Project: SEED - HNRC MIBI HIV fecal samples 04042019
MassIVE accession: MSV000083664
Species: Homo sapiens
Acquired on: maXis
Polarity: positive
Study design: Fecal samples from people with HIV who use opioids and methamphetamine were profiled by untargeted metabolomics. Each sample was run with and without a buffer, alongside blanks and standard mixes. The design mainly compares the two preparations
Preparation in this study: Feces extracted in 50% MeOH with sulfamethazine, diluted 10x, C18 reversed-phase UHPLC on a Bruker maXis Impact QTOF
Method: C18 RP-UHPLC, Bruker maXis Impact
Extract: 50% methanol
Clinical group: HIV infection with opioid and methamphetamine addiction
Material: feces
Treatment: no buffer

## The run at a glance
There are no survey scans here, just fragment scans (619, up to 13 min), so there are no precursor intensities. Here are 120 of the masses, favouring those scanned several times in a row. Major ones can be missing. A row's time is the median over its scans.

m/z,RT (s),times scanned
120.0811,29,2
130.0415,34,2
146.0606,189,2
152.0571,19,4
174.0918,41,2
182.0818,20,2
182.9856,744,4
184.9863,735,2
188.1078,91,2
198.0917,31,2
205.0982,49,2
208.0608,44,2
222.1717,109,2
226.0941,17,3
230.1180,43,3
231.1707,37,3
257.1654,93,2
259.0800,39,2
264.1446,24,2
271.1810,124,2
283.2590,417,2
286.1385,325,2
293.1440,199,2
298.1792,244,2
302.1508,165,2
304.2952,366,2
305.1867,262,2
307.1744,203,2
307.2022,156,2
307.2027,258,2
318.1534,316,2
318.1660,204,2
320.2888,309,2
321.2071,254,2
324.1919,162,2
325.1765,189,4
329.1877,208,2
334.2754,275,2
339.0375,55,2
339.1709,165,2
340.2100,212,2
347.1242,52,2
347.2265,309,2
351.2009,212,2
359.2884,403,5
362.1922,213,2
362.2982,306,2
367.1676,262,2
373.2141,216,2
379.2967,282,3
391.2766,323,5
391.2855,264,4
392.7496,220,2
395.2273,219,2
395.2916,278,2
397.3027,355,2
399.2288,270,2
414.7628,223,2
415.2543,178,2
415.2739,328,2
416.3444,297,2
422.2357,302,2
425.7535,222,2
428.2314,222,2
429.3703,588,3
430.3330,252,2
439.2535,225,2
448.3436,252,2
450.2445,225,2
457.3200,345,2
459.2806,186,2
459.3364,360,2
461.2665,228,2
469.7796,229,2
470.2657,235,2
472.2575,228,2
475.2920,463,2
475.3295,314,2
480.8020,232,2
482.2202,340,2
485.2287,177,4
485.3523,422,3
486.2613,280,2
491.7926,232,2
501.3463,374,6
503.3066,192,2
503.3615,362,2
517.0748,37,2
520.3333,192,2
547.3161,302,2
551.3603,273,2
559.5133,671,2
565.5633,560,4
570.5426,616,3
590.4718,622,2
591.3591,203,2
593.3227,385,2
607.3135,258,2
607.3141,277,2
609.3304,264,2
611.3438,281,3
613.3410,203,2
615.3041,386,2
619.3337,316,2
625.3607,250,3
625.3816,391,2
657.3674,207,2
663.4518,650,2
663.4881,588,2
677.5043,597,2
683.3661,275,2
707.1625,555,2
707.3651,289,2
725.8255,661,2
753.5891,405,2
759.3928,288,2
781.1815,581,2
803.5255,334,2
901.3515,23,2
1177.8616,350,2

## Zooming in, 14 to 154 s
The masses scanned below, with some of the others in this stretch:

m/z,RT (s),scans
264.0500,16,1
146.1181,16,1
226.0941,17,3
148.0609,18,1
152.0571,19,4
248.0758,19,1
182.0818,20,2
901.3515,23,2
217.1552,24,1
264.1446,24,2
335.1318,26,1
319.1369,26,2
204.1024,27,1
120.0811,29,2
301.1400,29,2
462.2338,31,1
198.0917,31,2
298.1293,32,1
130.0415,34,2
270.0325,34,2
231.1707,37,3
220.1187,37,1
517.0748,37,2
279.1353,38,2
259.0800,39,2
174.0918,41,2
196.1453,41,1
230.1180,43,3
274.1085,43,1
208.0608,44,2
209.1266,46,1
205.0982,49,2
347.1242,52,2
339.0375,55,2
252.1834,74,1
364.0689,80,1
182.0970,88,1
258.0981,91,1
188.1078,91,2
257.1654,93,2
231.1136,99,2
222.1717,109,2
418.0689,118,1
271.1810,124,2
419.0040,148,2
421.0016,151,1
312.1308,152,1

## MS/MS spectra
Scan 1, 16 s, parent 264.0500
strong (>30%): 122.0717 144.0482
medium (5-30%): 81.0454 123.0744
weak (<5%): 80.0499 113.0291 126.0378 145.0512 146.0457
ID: Likely Acyclovir, Nc1nc(O)c2ncn(COCCO)c2n1 (C8H11N5O3, [M+K]+). This ion alone may not settle the call.
Assigned peaks: m/z 122.0717 C6H8N3+ | m/z 81.0454 C4H5N2+

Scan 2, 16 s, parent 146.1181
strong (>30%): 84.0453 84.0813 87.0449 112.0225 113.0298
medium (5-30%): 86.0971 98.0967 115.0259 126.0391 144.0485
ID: Ion formula C7H16NO2+; adduct and structure open.

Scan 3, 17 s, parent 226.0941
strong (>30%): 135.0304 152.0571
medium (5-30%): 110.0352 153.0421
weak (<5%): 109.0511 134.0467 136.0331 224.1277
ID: Appears at about the same time as scan 1, and together they fit one molecule, C8H11N5O3, as [M+K]+ there and [M+H]+ here. [M+H]+ of Acyclovir (C8H11N5O3); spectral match. Nc1nc2c(ncn2COCCO)c(=O)[nH]1 Regioisomers cannot be ruled out by MS2.
Assigned peaks: m/z 153.0421 C5H5N4O2+ loss of C3H7NO | m/z 152.0571 C5H6N5O+ protonated guanine | m/z 135.0304 C5H3N4O+ loss of C3H9NO2 | m/z 110.0352 C4H4N3O+ | m/z 109.0511 C4H5N4+

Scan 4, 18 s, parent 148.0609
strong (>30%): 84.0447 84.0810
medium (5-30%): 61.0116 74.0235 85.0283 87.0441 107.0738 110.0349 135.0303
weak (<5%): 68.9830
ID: C5H10NO4+; most likely C5H9NO4 as [M+H]+. No structure assigned. Likely class: Carboxylic acids and derivatives.
Ranked candidates for C5H9NO4 [M+H]+: glutamic acid, NC(CCC(=O)O)C(=O)O (0.34) | 4-Hydroxyglutamate semialdehyde, NC(CC(O)C=O)C(=O)O (0.05) | not listed (0.61)
Assigned peaks: m/z 87.0441 C4H7O2+ loss of CH3NO2 | m/z 85.0283 C4H5O2+ loss of CH5NO2 | m/z 84.0447 C4H6NO+ loss of CH2O2 + H2O | m/z 74.0235 C2H4NO2+ loss of C3H6O2

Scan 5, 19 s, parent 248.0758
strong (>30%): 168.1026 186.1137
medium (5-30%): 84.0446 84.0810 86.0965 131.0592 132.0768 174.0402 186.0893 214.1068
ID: Elutes with scan 1, and together they fit one molecule, C8H11N5O3, as [M+K]+ there and [M+Na]+ here. So this ion is probably C8H11N5NaO3+.

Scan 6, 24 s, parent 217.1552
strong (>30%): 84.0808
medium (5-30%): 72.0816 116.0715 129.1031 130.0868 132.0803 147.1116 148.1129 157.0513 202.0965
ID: C10H21N2O3+; most likely C10H20N2O3 as [M+H]+. No structure assigned.
Ranked candidates for C10H20N2O3 [M+H]+: Lys-C4:0, CCCC(=O)NC(CCCCN)C(=O)O (0.21) | not listed (0.79)
Assigned peaks: m/z 132.0803 C9H10N+ | m/z 130.0868 C6H12NO2+ loss of C4H9NO | m/z 129.1031 C6H13N2O+ loss of C4H8O2 | m/z 116.0715 C5H10NO2+ | m/z 84.0808 C5H10N+ | m/z 72.0816 C4H10N+

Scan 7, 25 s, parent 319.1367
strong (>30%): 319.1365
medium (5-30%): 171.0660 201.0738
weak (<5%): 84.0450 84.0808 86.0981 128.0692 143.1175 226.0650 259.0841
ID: Low-mass fragments fit 84.0808 C5H10N+, 84.0450 C4H6NO+. No formula scored well. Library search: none.

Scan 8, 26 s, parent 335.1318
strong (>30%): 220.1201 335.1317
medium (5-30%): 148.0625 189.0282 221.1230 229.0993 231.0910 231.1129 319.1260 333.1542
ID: No formula scored well. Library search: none.

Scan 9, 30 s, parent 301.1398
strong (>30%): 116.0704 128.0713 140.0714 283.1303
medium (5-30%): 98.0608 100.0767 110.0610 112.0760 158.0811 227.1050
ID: C13H21N2O6+; most likely C13H20N2O6 as [M+H]+. No structure assigned.
Assigned peaks: m/z 283.1303 C13H19N2O5+ loss of H2O | m/z 158.0811 C7H12NO3+ | m/z 140.0714 C7H10NO2+ | m/z 128.0713 C6H10NO2+ | m/z 116.0704 C5H10NO2+ | m/z 112.0760 C6H10NO+ | m/z 110.0610 C6H8NO+ | m/z 100.0767 C5H10NO+ | m/z 98.0608 C5H8NO+

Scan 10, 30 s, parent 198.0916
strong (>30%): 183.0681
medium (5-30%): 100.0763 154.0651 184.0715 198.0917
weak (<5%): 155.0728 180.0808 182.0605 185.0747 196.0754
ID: Ion formula probably C13H12NO+.
Assigned peaks: m/z 198.0917 precursor | m/z 183.0681 C12H9NO+• | m/z 182.0605 C12H8NO+ loss of CH4 | m/z 154.0651 C11H8N+ loss of C2H4O

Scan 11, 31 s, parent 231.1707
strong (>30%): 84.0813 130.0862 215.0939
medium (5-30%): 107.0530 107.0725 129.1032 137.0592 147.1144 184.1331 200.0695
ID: C11H23N2O3+; most likely C11H22N2O3 as [M+H]+. No structure assigned.
Ranked candidates for C11H22N2O3 [M+H]+: Lys-C5:0, CCCCC(=O)NC(CCCCN)C(=O)O (in silico) (0.12) | 6-amino-2-(2-methylbutanoylamino)hexanoic acid, CCC(C)C(=O)NC(CCCCN)C(=O)O (0.05) | 6-amino-2-(3-methylbutanoylamino)hexanoic acid, CC(C)CC(=O)NC(CCCCN)C(=O)O (0.04) | not listed (0.79)
Assigned peaks: m/z 184.1331 C10H18NO2+ loss of CH5NO | m/z 130.0862 C6H12NO2+ | m/z 129.1032 C6H13N2O+ | m/z 107.0725 C7H9N+• | m/z 84.0813 C5H10N+

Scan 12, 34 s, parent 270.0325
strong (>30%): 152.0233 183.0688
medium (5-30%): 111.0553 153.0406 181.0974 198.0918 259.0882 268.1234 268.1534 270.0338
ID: Tentatively Emtricitabine, Nc1nc(=O)n(C2CSC(CO)O2)cc1F (C8H10FN3O3S, [M+Na]+). Likely class: Nucleoside and nucleotide analogues.
Ranked candidates for C8H10FN3O3S [M+Na]+: Emtricitabine, Nc1nc(=O)n(C2CSC(CO)O2)cc1F (0.58) | Nc1nc(=O)n(C2COC(CO)S2)cc1F (0.05) | not listed (0.37)
Assigned peaks: m/z 270.0338 precursor | m/z 111.0553 C5H7N2O+

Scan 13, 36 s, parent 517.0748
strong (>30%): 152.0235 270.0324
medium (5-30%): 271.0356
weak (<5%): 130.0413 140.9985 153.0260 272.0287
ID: Appears at about the same time as scan 12, and together they fit one molecule, C8H10FN3O3S, as [M+Na]+ there and [2M+Na]+ here. That would make the ion C16H20F2N6NaO6S2+.

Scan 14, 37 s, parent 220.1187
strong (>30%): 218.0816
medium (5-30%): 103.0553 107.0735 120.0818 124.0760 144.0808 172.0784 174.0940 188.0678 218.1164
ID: Ion formula probably C9H18NO5+. Much of the strong signal is not assigned to this ion.

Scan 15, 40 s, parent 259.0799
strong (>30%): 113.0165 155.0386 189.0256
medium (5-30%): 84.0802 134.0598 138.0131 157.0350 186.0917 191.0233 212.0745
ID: Low-mass fragments fit 84.0802 C5H10N+. No formula scored well. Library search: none.

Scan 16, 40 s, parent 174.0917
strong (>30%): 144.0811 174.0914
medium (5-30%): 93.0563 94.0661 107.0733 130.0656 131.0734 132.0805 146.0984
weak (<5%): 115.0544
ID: Ion formula C11H12NO+; adduct and structure open.
Assigned peaks: m/z 174.0914 precursor | m/z 144.0811 C10H10N+ loss of CH2O | m/z 132.0805 C9H10N+ loss of C2H2O | m/z 131.0734 C9H9N+• | m/z 130.0656 C9H8N+ loss of C2H4O | m/z 115.0544 C9H7+ loss of C2H5NO | m/z 107.0733 C7H9N+• | m/z 94.0661 C6H8N+ loss of C5H4O

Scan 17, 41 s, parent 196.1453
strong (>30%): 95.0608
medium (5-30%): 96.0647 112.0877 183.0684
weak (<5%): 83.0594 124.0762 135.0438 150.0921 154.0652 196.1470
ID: C10H18N3O+; most likely C10H17N3O as [M+H]+. No structure assigned. Likely class: Fatty Acyls.
Assigned peaks: m/z 196.1470 precursor | m/z 150.0921 C9H12NO+ loss of CH6N2 | m/z 124.0762 C7H10NO+ loss of C3H8N2 | m/z 112.0877 C5H10N3+ loss of C5H8O | m/z 95.0608 C5H7N2+

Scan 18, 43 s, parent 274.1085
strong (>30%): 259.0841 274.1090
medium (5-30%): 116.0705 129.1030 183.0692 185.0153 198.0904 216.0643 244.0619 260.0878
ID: C15H16NO4+; most likely C15H15NO4 as [M+H]+. No structure assigned.
Assigned peaks: m/z 274.1090 precursor | m/z 259.0841 C14H13NO4+• | m/z 244.0619 C13H10NO4+ loss of C2H6 | m/z 183.0692 C12H9NO+• | m/z 116.0705 C5H10NO2+

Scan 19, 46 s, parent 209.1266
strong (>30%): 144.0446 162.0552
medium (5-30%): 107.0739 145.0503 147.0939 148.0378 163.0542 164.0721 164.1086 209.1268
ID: Ion formula C9H18N2NaO2+; adduct and structure open. This ion alone may not settle the call. Much of the strong signal is not assigned to this ion.

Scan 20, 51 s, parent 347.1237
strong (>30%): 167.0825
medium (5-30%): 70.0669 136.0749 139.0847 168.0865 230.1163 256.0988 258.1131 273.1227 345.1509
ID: Ion formula probably C17H19N2O6+. This scan alone may not settle the call.
Assigned peaks: m/z 258.1131 C15H16NO3+ loss of C2H3NO3 | m/z 256.0988 C15H14NO3+ loss of C2H5NO3 | m/z 167.0825 C8H11N2O2+

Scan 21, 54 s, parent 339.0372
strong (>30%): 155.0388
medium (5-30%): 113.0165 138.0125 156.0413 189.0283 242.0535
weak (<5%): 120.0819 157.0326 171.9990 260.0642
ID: Tentatively NC(N)=Nc1nc(CSCCC(=O)NS(N)(=O)=O)cs1 (C8H14N6O3S3, [M+H]+).
Ranked candidates for C8H14N6O3S3 [M+H]+: NC(N)=Nc1nc(CSCCC(=O)NS(N)(=O)=O)cs1 (0.66) | NC(N)=Nc1nc(CSCCC(N)=NS(=O)(=O)O)cs1 (0.14) | not listed (0.20)
Assigned peaks: m/z 260.0642 C8H14N5OS2+ loss of HNO2S | m/z 242.0535 C8H12N5S2+ loss of H3NO3S | m/z 155.0388 C5H7N4S+ | m/z 138.0125 C5H4N3S+ | m/z 113.0165 C4H5N2S+

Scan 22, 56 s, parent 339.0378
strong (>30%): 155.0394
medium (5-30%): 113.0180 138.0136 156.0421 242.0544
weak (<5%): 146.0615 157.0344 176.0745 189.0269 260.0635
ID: Tentatively NC(N)=Nc1nc(CSCCC(=O)NS(N)(=O)=O)cs1 (C8H14N6O3S3, [M+H]+).
Ranked candidates for C8H14N6O3S3 [M+H]+: NC(N)=Nc1nc(CSCCC(=O)NS(N)(=O)=O)cs1 (0.66) | NC(N)=Nc1nc(CSCCC(N)=NS(=O)(=O)O)cs1 (0.14) | not listed (0.20)
Assigned peaks: m/z 242.0544 C8H12N5S2+ loss of H3NO3S | m/z 155.0394 C5H7N4S+ | m/z 113.0180 C4H5N2S+

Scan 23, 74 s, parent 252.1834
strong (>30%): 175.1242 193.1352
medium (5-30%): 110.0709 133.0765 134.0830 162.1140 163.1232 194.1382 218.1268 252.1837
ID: C12H22N5O+; most likely C12H21N5O as [M+H]+. No structure assigned.
Assigned peaks: m/z 252.1837 precursor | m/z 193.1352 C11H17N2O+ loss of CH5N3 | m/z 175.1242 C11H15N2+ loss of CH7N3O | m/z 163.1232 C10H15N2+ loss of C2H7N3O | m/z 133.0765 C8H9N2+ | m/z 110.0709 C5H8N3+

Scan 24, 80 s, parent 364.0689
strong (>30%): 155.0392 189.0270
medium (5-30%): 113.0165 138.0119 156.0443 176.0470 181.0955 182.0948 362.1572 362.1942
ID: Tentatively CC1N=C(CCSCc2csc(N=C(N)N)n2)NS(=O)(=O)N1 (C10H17N7O2S3, [M+H]+).
Ranked candidates for C10H17N7O2S3 [M+H]+: CC1N=C(CCSCc2csc(N=C(N)N)n2)NS(=O)(=O)N1 (0.62) | not listed (0.38)
Assigned peaks: m/z 189.0270 C5H9N4S2+ | m/z 176.0470 C8H6N3O2+ | m/z 155.0392 C5H7N4S+ | m/z 138.0119 C5H4N3S+ | m/z 113.0165 C4H5N2S+

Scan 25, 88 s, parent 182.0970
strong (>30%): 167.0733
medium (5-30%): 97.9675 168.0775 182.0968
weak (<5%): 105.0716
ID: C13H12N+; most likely C13H11N as [M+H]+. No structure assigned.
Assigned peaks: m/z 182.0968 precursor | m/z 167.0733 C12H9N+•

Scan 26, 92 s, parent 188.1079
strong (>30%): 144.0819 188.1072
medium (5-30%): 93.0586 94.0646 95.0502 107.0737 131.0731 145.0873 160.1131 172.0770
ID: Ion formula C12H14NO+; adduct and structure open.
Assigned peaks: m/z 188.1072 precursor | m/z 172.0770 C11H10NO+ loss of CH4 | m/z 160.1131 C11H14N+ loss of CO | m/z 144.0819 C10H10N+ loss of C2H4O | m/z 107.0737 C7H9N+• | m/z 95.0502 C6H7O+ loss of C6H7N | m/z 94.0646 C6H8N+ loss of C6H6O | m/z 93.0586 C6H7N+•

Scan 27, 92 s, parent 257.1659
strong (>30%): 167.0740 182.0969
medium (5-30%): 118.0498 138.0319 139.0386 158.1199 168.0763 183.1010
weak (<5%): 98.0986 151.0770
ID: Candidate ion formulas, none certain: C16H21N2O+ 0.54. The first would be C16H20N2O as [M+H]+. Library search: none.

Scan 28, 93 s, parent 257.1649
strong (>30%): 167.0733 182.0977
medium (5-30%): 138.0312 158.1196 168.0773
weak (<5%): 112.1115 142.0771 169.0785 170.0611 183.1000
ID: Candidate ion formulas, none certain: C16H21N2O+ 0.71. The first would be C16H20N2O as [M+H]+. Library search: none.

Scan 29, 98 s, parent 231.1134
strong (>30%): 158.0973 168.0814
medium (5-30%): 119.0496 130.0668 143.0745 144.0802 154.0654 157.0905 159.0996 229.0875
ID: Likely Tetrahydroharman-3-carboxylic acid, CC1NC(C(=O)O)Cc2c1[nH]c1ccccc21 (C13H14N2O2, [M+H]+). This scan alone may not settle the call.
Ranked candidates for C13H14N2O2 [M+H]+: Tetrahydroharman-3-carboxylic acid, CC1NC(C(=O)O)Cc2c1[nH]c1ccccc21 (0.80) | not listed (0.20)
Assigned peaks: m/z 168.0814 C12H10N+ loss of CH5NO2 | m/z 158.0973 C11H12N+ loss of C2H3NO2 | m/z 154.0654 C11H8N+ loss of C2H7NO2 | m/z 119.0496 C8H7O+

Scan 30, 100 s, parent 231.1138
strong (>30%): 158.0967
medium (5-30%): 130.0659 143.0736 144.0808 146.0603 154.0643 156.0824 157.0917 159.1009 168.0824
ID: Likely Tetrahydroharman-3-carboxylic acid, CC1NC(C(=O)O)Cc2c1[nH]c1ccccc21 (C13H14N2O2, [M+H]+). This scan alone may not settle the call.
Ranked candidates for C13H14N2O2 [M+H]+: Tetrahydroharman-3-carboxylic acid, CC1NC(C(=O)O)Cc2c1[nH]c1ccccc21 (0.80) | not listed (0.20)
Assigned peaks: m/z 158.0967 C11H12N+ loss of C2H3NO2 | m/z 146.0603 C9H8NO+ loss of C4H7NO | m/z 144.0808 C10H10N+ loss of C3H5NO2 | m/z 143.0736 C10H9N+• | m/z 130.0659 C9H8N+ indolylmethyl (quinolinium)

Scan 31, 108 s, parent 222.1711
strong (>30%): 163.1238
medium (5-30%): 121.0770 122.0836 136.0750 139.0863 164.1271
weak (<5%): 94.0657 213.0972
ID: C11H20N5+; most likely C11H19N5 as [M+H]+. No structure assigned.
Assigned peaks: m/z 163.1238 C10H15N2+ loss of CH5N3 | m/z 121.0770 C7H9N2+ | m/z 94.0657 C6H8N+

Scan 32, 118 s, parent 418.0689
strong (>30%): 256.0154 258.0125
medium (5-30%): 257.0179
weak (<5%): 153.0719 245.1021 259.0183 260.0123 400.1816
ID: Mass differences fit C6H10O5 to 256.0154. Candidate ion formulas, none certain: C16H15F3N3O5S+ 0.38. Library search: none.

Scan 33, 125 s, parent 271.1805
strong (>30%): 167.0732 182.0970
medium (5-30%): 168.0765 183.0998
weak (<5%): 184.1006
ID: Neutral formula C17H22N2O ([M+H]+); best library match Doxylamine, SMILES CN(C)CCOC(C)(c1ccccc1)c1ccccn1.
Assigned peaks: m/z 182.0970 C13H12N+ (*C(C)(c1ccccc1)c1ccccn1) | m/z 167.0732 C12H9N+•

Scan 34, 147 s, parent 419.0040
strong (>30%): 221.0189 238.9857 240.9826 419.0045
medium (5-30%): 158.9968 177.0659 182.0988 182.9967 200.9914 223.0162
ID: Likely Sucralose, OCC1OC(OC2(CCl)OC(CCl)C(O)C2O)C(O)C(O)C1Cl or a close isomer (C12H19Cl3O8, [M+Na]+). Likely class: Organooxygen compounds.
Ranked candidates for C12H19Cl3O8 [M+Na]+: Sucralose, OCC1OC(OC2(CCl)OC(CCl)C(O)C2O)C(O)C(O)C1Cl (0.27) | OCC1OC(CCl)(OC2OC(CCl)C(Cl)C(O)C2O)C(O)C1O (0.18) | OC1C(CCl)OC(OC2(CCl)OC(CCl)C(O)C2O)C(O)C1O (0.17) | OCC1(OC2OC(CCl)C(Cl)C(O)C2O)OC(CCl)C(O)C1O (0.15) | CC1(OC2OC(CO)C(Cl)C(O)C2O)OC(C(Cl)Cl)C(O)C1O (0.08) | not listed (0.15)
Assigned peaks: m/z 419.0045 precursor | m/z 240.9826 C11H7Cl2O2+ | m/z 238.9857 C6H10Cl2NaO4+ | m/z 223.0162 C11H8ClO3+ | m/z 221.0189 C6H11ClNaO5+

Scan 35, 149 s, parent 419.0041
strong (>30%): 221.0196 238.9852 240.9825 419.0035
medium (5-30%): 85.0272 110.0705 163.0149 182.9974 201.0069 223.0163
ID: Likely Sucralose, OCC1OC(OC2(CCl)OC(CCl)C(O)C2O)C(O)C(O)C1Cl or a close isomer (C12H19Cl3O8, [M+Na]+).
Ranked candidates for C12H19Cl3O8 [M+Na]+: Sucralose, OCC1OC(OC2(CCl)OC(CCl)C(O)C2O)C(O)C(O)C1Cl (0.30) | OC1C(CCl)OC(OC2(CCl)OC(CCl)C(O)C2O)C(O)C1O (0.18) | OCC1OC(CCl)(OC2OC(CCl)C(Cl)C(O)C2O)C(O)C1O (0.12) | OCC1(OC2OC(CCl)C(Cl)C(O)C2O)OC(CCl)C(O)C1O (0.11) | CC1(OC2OC(CO)C(Cl)C(O)C2O)OC(C(Cl)Cl)C(O)C1O (0.08) | not listed (0.21)
Assigned peaks: m/z 419.0035 precursor | m/z 240.9825 C11H7Cl2O2+ | m/z 238.9852 C6H10Cl2NaO4+ | m/z 223.0163 C11H8ClO3+ | m/z 221.0196 C6H11ClNaO5+ | m/z 85.0272 C2H6NaO2+

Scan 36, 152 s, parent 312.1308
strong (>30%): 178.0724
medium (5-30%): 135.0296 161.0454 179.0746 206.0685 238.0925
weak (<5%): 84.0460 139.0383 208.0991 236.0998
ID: No formula scored well. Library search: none.

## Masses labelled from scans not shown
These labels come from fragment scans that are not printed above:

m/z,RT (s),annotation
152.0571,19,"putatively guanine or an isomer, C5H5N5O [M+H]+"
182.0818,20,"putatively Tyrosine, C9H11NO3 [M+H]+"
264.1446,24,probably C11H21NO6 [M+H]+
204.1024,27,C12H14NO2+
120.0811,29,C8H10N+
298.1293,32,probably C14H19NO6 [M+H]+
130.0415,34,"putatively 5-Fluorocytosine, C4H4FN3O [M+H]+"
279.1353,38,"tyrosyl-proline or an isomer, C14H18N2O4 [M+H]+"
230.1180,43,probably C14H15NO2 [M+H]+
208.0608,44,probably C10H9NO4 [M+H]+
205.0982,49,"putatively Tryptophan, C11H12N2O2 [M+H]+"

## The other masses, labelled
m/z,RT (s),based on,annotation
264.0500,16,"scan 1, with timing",probably [M+K]+ of the molecule that gives 226.0941 (putatively Acyclovir)
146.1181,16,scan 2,probably C7H16NO2+
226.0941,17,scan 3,"putatively Acyclovir, C8H11N5O3 [M+H]+"
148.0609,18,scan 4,probably C5H9NO4 [M+H]+
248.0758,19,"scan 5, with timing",probably [M+Na]+ of the molecule that gives 226.0941 (putatively Acyclovir)
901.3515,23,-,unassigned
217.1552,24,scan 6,probably C10H20N2O3 [M+H]+
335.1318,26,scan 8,unassigned
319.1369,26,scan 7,unassigned
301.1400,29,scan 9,probably C13H20N2O6 [M+H]+
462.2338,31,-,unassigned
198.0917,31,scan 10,tentatively C13H12NO+
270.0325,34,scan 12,"tentatively Emtricitabine, C8H10FN3O3S [M+Na]+"
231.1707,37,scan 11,probably C11H22N2O3 [M+H]+
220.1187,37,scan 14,tentatively C9H18NO5+ (the spectrum may be mixed)
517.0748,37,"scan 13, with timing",probably [2M+Na]+ of the molecule that gives 270.0325 (tentatively Emtricitabine)
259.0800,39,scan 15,unassigned
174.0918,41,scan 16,C11H12NO+
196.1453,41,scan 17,probably C10H17N3O [M+H]+
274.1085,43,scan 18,probably C15H15NO4 [M+H]+
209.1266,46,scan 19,probably C9H18N2NaO2+ (the spectrum may be mixed)
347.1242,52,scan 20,tentatively C17H19N2O6+
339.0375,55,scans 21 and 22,"tentatively NC(N)=Nc1nc(CSCCC(=O)NS(N)(=O)=O)cs1, C8H14N6O3S3 [M+H]+"
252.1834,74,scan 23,probably C12H21N5O [M+H]+
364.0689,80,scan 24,"tentatively CC1N=C(CCSCc2csc(N=C(N)N)n2)NS(=O)(=O)N1, C10H17N7O2S3 [M+H]+"
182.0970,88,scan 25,probably C13H11N [M+H]+
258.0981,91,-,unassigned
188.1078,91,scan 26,C12H14NO+
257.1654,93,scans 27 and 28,unassigned
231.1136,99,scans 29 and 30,"likely Tetrahydroharman-3-carboxylic acid, C13H14N2O2 [M+H]+"
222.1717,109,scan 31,probably C11H19N5 [M+H]+
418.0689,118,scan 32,unassigned
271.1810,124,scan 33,"putatively Doxylamine, C17H22N2O [M+H]+"
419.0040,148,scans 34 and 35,"likely Sucralose or an isomer, C12H19Cl3O8 [M+Na]+"
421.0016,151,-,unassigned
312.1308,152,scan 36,unassigned

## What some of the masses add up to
- At 17 s, 3 masses probably come from one molecule, putatively Acyclovir (C8H11N5O3): 226.0941 [M+H]+, 248.0758 [M+Na]+ and 264.0500 [M+K]+.
- At 34 s, 2 masses probably come from one molecule, tentatively Emtricitabine (C8H10FN3O3S): 270.0325 [M+Na]+ and 517.0748 [2M+Na]+.